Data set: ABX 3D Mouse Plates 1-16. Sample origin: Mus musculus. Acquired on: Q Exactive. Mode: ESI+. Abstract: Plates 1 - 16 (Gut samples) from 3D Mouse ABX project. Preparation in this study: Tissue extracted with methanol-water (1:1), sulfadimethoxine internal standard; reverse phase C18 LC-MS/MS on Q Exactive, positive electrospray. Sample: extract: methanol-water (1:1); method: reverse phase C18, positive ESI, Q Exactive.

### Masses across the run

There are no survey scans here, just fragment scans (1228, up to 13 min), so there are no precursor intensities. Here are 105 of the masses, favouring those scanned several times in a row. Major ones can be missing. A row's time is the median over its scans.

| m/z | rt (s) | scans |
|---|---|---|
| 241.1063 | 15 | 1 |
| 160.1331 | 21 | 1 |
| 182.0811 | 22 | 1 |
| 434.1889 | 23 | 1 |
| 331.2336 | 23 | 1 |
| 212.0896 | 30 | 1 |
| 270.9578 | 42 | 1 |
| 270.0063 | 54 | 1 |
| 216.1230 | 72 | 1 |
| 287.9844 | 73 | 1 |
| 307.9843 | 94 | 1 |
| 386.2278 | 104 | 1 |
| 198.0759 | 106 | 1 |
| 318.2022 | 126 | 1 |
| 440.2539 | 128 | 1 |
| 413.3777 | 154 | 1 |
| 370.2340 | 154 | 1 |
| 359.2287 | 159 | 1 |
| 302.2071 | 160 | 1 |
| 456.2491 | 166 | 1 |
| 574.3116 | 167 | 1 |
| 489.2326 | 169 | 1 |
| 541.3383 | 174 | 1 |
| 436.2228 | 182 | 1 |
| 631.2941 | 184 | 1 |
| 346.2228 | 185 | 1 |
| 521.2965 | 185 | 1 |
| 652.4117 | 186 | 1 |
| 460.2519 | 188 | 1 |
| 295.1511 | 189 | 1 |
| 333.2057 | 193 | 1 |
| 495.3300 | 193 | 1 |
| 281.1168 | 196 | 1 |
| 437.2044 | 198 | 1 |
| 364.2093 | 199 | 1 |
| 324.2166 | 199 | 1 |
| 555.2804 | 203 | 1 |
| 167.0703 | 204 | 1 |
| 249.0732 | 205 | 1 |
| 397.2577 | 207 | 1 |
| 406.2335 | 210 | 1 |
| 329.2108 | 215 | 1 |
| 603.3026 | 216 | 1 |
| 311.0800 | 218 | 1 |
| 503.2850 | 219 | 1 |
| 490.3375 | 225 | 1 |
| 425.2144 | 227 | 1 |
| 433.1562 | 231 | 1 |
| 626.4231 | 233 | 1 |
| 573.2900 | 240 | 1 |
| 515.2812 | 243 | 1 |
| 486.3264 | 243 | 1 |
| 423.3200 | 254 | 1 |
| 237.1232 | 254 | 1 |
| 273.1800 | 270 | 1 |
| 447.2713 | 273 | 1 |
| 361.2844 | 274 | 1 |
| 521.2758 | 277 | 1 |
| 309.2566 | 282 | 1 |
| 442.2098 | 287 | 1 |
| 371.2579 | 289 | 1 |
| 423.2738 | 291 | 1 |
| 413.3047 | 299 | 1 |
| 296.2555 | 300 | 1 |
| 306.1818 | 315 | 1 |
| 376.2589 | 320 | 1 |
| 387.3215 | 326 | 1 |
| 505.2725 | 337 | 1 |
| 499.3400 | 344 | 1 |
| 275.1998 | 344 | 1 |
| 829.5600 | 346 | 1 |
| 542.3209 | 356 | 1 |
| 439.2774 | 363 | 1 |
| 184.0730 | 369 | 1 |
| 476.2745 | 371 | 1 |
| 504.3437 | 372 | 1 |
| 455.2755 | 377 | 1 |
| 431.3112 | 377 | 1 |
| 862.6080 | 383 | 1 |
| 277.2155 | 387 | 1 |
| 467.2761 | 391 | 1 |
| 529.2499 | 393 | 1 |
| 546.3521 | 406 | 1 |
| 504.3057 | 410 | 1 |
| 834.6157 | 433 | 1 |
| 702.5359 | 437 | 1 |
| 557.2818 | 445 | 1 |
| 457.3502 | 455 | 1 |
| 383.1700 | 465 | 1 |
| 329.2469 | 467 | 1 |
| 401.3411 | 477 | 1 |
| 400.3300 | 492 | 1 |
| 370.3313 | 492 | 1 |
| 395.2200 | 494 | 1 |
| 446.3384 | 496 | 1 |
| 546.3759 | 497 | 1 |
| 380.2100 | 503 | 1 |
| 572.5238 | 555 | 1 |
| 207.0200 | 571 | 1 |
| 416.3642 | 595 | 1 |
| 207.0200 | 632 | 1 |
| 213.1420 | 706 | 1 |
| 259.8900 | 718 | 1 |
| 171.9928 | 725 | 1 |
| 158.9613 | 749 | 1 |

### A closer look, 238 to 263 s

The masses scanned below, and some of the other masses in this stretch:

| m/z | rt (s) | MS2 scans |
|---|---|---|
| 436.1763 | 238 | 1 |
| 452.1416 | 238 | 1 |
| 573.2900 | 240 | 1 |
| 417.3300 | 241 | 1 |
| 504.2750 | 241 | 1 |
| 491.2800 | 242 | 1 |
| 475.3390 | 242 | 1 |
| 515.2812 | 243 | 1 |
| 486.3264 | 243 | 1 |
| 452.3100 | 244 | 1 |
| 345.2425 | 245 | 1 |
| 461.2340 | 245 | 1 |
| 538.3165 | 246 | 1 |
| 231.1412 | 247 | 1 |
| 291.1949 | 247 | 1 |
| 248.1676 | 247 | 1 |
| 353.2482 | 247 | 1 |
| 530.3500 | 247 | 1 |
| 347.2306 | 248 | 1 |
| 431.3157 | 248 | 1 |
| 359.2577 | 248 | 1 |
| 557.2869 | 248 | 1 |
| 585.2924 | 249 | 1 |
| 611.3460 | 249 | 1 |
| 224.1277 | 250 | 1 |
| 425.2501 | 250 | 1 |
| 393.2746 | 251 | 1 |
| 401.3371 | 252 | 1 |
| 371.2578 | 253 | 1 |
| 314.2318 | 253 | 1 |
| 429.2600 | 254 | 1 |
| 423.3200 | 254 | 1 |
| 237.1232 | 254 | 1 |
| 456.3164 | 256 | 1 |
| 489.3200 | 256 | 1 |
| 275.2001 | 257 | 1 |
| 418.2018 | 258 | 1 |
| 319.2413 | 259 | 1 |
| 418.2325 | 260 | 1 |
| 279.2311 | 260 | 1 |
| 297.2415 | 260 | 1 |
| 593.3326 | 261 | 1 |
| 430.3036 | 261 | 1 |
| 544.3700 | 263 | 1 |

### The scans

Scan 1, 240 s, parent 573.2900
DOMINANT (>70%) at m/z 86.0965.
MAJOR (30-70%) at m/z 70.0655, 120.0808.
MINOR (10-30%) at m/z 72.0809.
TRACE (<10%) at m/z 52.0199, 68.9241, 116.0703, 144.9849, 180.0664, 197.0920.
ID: Fragments with one fitting formula: 120.0808 C8H10N+, 116.0703 C5H10NO2+, 86.0965 C5H12N+, 72.0809 C4H10N+, 70.0655 C4H8N+. Often a marker: 120.0808 (phenylalanine immonium), 86.0965 (leucine or isoleucine immonium), 70.0655 (proline immonium); isomers are possible.

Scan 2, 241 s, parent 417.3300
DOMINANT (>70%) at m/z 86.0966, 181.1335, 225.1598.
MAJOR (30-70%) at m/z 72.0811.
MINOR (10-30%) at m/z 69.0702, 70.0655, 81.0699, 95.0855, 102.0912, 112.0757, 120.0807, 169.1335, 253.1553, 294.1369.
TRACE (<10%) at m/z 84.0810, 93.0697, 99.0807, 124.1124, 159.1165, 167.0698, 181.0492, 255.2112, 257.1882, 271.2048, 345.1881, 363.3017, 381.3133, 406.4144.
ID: Formula candidates: C22H45N2O5+, score 0.15. Fragments with one fitting formula: 159.1165 C12H15+, 124.1124 C8H14N+, 120.0807 C8H10N+, 112.0757 C6H10NO+, 99.0807 C6H11O+, 95.0855 C7H11+, 93.0697 C7H9+, 86.0966 C5H12N+, 84.0810 C5H10N+, 81.0699 C6H9+, 72.0811 C4H10N+, 70.0655 C4H8N+, 69.0702 C5H9+. Often a marker: 86.0966 (leucine or isoleucine immonium); isomers are possible.

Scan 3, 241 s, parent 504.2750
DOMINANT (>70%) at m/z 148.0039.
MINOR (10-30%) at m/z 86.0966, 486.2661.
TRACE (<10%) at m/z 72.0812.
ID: Best ion formula, uncertain: C26H43NNaO5S+. (p = 0.78). Class: Steroids and steroid derivatives.
Possible structures for C26H43NO5S [M+Na]+ (probability):
  CC(CCC(=O)NCCS(=O)(=O)O)C1CCC2C3CC=C4CC(O)CCC4(C)C3CCC12C: 17%
  not listed: 83%
Peak assignments:
  86.0966 = C5H12N+
  486.2661 = C26H41NNaO4S+ (H2O lost)

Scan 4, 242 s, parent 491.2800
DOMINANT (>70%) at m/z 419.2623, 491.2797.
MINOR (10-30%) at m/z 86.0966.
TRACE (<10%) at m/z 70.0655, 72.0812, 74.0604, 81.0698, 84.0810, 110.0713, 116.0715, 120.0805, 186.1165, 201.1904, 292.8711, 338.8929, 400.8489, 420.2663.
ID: Fragments with one fitting formula: 120.0805 C8H10N+, 110.0713 C5H8N3+, 86.0966 C5H12N+, 81.0698 C6H9+, 72.0812 C4H10N+, 70.0655 C4H8N+. Often a marker: 86.0966 (leucine or isoleucine immonium); isomers are possible.

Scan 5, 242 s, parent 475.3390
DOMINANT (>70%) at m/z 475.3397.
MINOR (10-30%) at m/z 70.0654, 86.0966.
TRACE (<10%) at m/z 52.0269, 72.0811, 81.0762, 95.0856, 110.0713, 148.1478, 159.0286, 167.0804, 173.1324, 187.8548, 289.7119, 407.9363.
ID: Fragments with one fitting formula: 173.1324 C13H17+, 110.0713 C5H8N3+, 95.0856 C7H11+, 86.0966 C5H12N+, 72.0811 C4H10N+, 70.0654 C4H8N+. Often a marker: 110.0713 (histidine immonium), 86.0966 (leucine or isoleucine immonium), 70.0654 (proline immonium); isomers are possible.

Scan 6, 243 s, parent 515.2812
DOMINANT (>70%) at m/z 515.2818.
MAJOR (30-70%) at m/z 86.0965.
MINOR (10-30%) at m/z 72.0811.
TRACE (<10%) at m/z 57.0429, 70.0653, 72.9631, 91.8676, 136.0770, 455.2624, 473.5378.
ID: Losses from the precursor: C2H4O2 to 455.2624. Fragments with one fitting formula: 86.0965 C5H12N+, 72.0811 C4H10N+, 70.0653 C4H8N+. Often a marker: 86.0965 (leucine or isoleucine immonium), 70.0653 (proline immonium); isomers are possible.

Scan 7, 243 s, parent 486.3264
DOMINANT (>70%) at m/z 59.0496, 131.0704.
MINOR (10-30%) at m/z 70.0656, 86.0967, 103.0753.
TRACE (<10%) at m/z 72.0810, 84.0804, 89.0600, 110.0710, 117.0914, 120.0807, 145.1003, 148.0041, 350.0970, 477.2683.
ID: Fragments with one fitting formula: 131.0704 C6H11O3+, 117.0914 C6H13O2+, 110.0710 C5H8N3+, 89.0600 C4H9O2+, 86.0967 C5H12N+, 70.0656 C4H8N+, 59.0496 C3H7O+. Often a marker: 86.0967 (leucine or isoleucine immonium); isomers are possible.

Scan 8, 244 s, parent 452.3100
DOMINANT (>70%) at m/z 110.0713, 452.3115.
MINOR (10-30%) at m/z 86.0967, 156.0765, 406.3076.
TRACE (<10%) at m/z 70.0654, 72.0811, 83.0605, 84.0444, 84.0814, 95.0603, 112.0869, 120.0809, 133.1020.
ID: Best ion formula, uncertain: C24H42N3O5+. (p = 0.62).
Possible structures for C24H41N3O5 [M+H]+ (probability):
  O=C(O)CCCCCCCCCCCCCCCCC(=O)NC(Cc1cnc[nH]1)C(=O)O (in silico): 21%
  not listed: 79%
Peak assignments:
  70.0654 = C4H8N+
  72.0811 = C4H10N+
  83.0605 = C4H7N2+
  84.0444 = C4H6NO+
  84.0814 = C5H10N+
  86.0967 = C5H12N+
  95.0603 = C5H7N2+
  110.0713 = C5H8N3+
  112.0869 = C5H10N3+
  120.0809 = C8H10N+
  133.1020 = C10H13+
  156.0765 = C6H10N3O2+
  406.3076 = C23H40N3O3+ (CH2O2 lost)
  452.3115 = precursor

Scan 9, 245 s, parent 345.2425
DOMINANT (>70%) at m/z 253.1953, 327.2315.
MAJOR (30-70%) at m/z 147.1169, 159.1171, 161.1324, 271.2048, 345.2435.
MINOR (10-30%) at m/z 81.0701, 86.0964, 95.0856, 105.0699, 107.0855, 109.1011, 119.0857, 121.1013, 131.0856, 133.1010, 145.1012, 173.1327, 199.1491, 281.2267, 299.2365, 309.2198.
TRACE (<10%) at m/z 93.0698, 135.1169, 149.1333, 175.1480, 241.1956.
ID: Losses from the precursor: H2O to 327.2315, CH2O2 to 299.2365, CH2O2 + H2O to 281.2267. Fragments with one fitting formula: 173.1327 C13H17+, 161.1324 C12H17+, 159.1171 C12H15+, 149.1333 C11H17+, 147.1169 C11H15+, 145.1012 C11H13+, 135.1169 C10H15+, 133.1010 C10H13+, 131.0856 C10H11+, 121.1013 C9H13+, 119.0857 C9H11+, 109.1011 C8H13+, 107.0855 C8H11+, 105.0699 C8H9+, 95.0856 C7H11+, 93.0698 C7H9+, 86.0964 C5H12N+, 81.0701 C6H9+.

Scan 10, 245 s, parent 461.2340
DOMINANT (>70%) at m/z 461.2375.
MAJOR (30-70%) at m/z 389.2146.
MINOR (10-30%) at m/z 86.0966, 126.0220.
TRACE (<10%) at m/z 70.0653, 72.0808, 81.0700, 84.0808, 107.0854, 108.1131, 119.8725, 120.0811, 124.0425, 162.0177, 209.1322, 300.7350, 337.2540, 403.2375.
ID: Fragments with one fitting formula: 120.0811 C8H10N+, 107.0854 C8H11+, 86.0966 C5H12N+, 84.0808 C5H10N+, 81.0700 C6H9+, 72.0808 C4H10N+, 70.0653 C4H8N+. Often a marker: 86.0966 (leucine or isoleucine immonium); isomers are possible.

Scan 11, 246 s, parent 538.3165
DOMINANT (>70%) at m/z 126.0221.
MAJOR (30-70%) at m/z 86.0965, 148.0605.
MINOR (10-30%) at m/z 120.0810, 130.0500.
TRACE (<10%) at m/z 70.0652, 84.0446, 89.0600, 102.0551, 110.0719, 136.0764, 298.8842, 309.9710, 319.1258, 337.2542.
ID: Formula candidates: C29H48NO6S+, score 0.11. Fragments with one fitting formula: 130.0500 C5H8NO3+, 120.0810 C8H10N+, 102.0551 C4H8NO2+, 89.0600 C4H9O2+, 86.0965 C5H12N+, 84.0446 C4H6NO+. Often a marker: 120.0810 (phenylalanine immonium), 86.0965 (leucine or isoleucine immonium); isomers are possible.

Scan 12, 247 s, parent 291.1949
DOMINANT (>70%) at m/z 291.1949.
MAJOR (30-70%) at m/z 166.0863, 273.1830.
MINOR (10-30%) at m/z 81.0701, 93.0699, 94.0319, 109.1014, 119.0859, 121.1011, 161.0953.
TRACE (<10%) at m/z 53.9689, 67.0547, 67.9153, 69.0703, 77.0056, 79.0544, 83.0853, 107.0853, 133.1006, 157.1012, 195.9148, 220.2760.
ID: Composition C18H27O3+; not identified further.

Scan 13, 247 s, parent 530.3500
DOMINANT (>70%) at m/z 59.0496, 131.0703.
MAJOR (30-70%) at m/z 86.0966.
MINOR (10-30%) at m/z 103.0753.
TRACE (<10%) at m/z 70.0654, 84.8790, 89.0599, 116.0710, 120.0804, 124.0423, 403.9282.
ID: Formula candidates: C28H52NO6S+, score 0.82. If right, neutral C28H51NO6S, [M+H]+. Assuming C28H52NO6S+: assigned ions: 131.0703 C6H11O3+, 124.0423 C3H10NO2S+, 120.0804 C8H10N+, 116.0710 C5H10NO2+, 103.0753 C5H11O2+, 86.0966 C5H12N+, 70.0654 C4H8N+, 59.0496 C3H7O+.

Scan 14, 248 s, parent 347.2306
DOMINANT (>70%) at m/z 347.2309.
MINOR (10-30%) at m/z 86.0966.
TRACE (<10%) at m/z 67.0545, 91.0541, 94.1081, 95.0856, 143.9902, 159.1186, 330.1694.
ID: Fragments with one fitting formula: 95.0856 C7H11+, 91.0541 C7H7+, 86.0966 C5H12N+, 67.0545 C5H7+. Often a marker: 91.0541 (benzyl or tropylium), 86.0966 (leucine or isoleucine immonium); isomers are possible.

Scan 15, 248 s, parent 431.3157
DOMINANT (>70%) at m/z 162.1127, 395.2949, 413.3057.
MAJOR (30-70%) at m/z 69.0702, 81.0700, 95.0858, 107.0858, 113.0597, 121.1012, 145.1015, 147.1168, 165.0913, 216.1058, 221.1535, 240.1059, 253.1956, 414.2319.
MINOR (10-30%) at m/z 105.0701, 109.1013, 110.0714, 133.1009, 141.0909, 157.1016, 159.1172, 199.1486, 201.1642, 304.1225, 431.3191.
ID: Losses from the precursor: H2O to 413.3057, 2 H2O to 395.2949. Fragments with one fitting formula: 162.1127 C7H16NO3+, 159.1172 C12H15+, 157.1016 C12H13+, 147.1168 C11H15+, 145.1015 C11H13+, 133.1009 C10H13+, 121.1012 C9H13+, 109.1013 C8H13+, 107.0858 C8H11+, 105.0701 C8H9+, 95.0858 C7H11+, 81.0700 C6H9+, 69.0702 C5H9+.

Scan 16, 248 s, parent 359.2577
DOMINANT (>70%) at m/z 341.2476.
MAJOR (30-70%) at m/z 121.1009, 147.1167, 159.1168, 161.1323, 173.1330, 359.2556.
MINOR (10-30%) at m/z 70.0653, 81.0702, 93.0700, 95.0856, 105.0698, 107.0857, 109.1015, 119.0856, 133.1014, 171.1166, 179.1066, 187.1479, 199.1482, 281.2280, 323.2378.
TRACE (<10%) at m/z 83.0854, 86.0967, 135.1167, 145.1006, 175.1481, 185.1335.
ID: Losses from the precursor: H2O to 341.2476, 2 H2O to 323.2378. Fragments with one fitting formula: 173.1330 C13H17+, 171.1166 C13H15+, 161.1323 C12H17+, 159.1168 C12H15+, 147.1167 C11H15+, 145.1006 C11H13+, 135.1167 C10H15+, 133.1014 C10H13+, 121.1009 C9H13+, 119.0856 C9H11+, 109.1015 C8H13+, 107.0857 C8H11+, 105.0698 C8H9+, 95.0856 C7H11+, 93.0700 C7H9+, 86.0967 C5H12N+, 83.0854 C6H11+, 81.0702 C6H9+, 70.0653 C4H8N+.

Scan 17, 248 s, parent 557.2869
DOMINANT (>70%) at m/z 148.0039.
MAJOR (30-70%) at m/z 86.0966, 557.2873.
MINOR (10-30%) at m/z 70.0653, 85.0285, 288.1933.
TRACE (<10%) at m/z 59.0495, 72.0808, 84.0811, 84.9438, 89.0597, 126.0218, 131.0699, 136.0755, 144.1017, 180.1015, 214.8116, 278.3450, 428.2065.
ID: Fragments with one fitting formula: 89.0597 C4H9O2+, 86.0966 C5H12N+, 85.0285 C4H5O2+, 84.0811 C5H10N+, 72.0808 C4H10N+, 70.0653 C4H8N+, 59.0495 C3H7O+. Often a marker: 86.0966 (leucine or isoleucine immonium); isomers are possible.

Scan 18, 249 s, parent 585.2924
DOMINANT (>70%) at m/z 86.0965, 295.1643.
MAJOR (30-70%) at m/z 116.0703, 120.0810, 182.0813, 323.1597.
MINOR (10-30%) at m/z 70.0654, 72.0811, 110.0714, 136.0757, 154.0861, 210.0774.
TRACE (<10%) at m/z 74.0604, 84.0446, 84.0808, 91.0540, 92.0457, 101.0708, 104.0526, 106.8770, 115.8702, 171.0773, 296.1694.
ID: Ion C30H41N4O8+, likely [M+H]+ of C30H40N4O8; structure open. (p = 0.74).
Peak assignments:
  70.0654 = C4H8N+
  72.0811 = C4H10N+
  74.0604 = C3H8NO+
  84.0446 = C4H6NO+
  84.0808 = C5H10N+
  86.0965 = C5H12N+
  91.0540 = C7H7+
  101.0708 = C4H9N2O+
  110.0714 = C5H8N3+
  116.0703 = C5H10NO2+
  120.0810 = C8H10N+
  136.0757 = C8H10NO+
  154.0861 = C8H12NO2+
  171.0773 = C7H11N2O3+
  182.0813 = C9H12NO3+
  295.1643 = C15H23N2O4+
  323.1597 = C16H23N2O5+

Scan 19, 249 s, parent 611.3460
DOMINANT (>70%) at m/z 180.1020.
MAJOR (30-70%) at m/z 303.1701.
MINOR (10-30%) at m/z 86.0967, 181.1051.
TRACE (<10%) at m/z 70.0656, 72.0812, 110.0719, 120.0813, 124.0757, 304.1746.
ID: Best ion formula, uncertain: C33H47N4O7+. This scan alone may not settle the call. (p = 0.82).
Peak assignments:
  70.0656 = C4H8N+
  72.0812 = C4H10N+
  86.0967 = C5H12N+
  120.0813 = C8H10N+
  124.0757 = C7H10NO+
  180.1020 = C10H14NO2+
  303.1701 = C17H23N2O3+

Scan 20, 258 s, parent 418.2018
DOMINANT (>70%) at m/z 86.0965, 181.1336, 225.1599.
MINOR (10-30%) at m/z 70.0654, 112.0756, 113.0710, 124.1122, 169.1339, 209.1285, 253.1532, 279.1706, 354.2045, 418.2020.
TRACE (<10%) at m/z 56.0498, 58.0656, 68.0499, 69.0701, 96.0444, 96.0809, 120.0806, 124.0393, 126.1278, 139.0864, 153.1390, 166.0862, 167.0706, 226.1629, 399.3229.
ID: Fragments with one fitting formula: 169.1339 C9H17N2O+, 126.1278 C8H16N+, 124.1122 C8H14N+, 113.0710 C5H9N2O+, 96.0809 C6H10N+, 86.0965 C5H12N+, 70.0654 C4H8N+, 68.0499 C4H6N+, 56.0498 C3H6N+. Often a marker: 86.0965 (leucine or isoleucine immonium); isomers are possible.

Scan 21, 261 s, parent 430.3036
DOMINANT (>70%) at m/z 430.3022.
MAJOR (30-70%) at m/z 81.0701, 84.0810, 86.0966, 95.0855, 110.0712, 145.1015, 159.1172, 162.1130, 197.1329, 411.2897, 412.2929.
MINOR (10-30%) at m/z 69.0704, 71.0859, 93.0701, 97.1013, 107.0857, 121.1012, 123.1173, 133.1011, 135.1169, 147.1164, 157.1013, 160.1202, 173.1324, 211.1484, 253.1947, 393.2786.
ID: Formula candidates: C25H40N3O3+, score 0.59. If right, neutral C25H39N3O3, [M+H]+. Assuming C25H40N3O3+: assigned product ions: 253.1947 C19H25+, 211.1484 C16H19+, 197.1329 C15H17+, 173.1324 C13H17+, 162.1130 C7H16NO3+, 159.1172 C12H15+, 157.1013 C12H13+, 147.1164 C11H15+, 145.1015 C11H13+, 135.1169 C10H15+, 133.1011 C10H13+, 123.1173 C9H15+, 121.1012 C9H13+, 110.0712 C5H8N3+, 107.0857 C8H11+, 97.1013 C7H13+, 95.0855 C7H11+, 93.0701 C7H9+, 86.0966 C5H12N+, 84.0810 C5H10N+, 81.0701 C6H9+, 71.0859 C5H11+, 69.0704 C5H9+. Losses from the precursor: H2O to 412.2929.

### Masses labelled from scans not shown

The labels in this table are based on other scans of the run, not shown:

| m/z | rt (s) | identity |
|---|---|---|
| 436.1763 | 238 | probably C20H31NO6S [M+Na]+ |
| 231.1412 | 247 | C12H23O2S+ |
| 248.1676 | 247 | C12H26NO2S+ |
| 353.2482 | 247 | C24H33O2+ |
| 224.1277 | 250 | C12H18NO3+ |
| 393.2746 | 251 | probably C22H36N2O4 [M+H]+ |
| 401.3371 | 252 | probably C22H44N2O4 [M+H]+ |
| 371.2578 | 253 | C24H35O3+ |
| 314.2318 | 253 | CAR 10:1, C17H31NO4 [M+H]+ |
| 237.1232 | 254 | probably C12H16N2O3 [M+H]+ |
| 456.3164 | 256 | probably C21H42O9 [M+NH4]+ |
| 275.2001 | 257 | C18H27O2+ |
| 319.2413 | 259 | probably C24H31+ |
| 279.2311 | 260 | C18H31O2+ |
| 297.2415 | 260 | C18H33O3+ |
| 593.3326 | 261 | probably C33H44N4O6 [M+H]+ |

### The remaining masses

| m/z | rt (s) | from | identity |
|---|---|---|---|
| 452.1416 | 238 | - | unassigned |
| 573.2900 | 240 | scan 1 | unassigned |
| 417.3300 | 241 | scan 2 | unassigned |
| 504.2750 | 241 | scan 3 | tentatively C26H43NNaO5S+ |
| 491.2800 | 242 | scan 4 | unassigned |
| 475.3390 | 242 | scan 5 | unassigned |
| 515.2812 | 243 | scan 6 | unassigned |
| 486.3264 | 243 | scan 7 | unassigned |
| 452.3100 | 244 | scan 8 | tentatively C24H42N3O5+ |
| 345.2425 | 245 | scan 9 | unassigned |
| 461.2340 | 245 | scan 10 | unassigned |
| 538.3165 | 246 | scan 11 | unassigned |
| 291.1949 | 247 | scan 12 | probably C18H27O3+ |
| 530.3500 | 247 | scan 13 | unassigned |
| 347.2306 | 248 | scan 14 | unassigned |
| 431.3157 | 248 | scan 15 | unassigned |
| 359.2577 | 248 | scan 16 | unassigned |
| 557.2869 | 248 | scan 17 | unassigned |
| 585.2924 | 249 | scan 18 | probably C30H40N4O8 [M+H]+ |
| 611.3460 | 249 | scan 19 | tentatively C33H47N4O7+ |
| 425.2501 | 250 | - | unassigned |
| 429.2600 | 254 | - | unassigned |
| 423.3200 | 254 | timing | probably [M+Na]+ of the molecule that gives 401.3371 (C22H44N2O4) |
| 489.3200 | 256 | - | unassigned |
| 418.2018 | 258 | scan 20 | unassigned |
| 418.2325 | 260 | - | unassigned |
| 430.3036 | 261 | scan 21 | unassigned |
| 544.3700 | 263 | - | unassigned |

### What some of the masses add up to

- At 252 s, 2 masses probably come from one molecule, C22H44N2O4: 401.3371 [M+H]+ and 423.3200 [M+Na]+.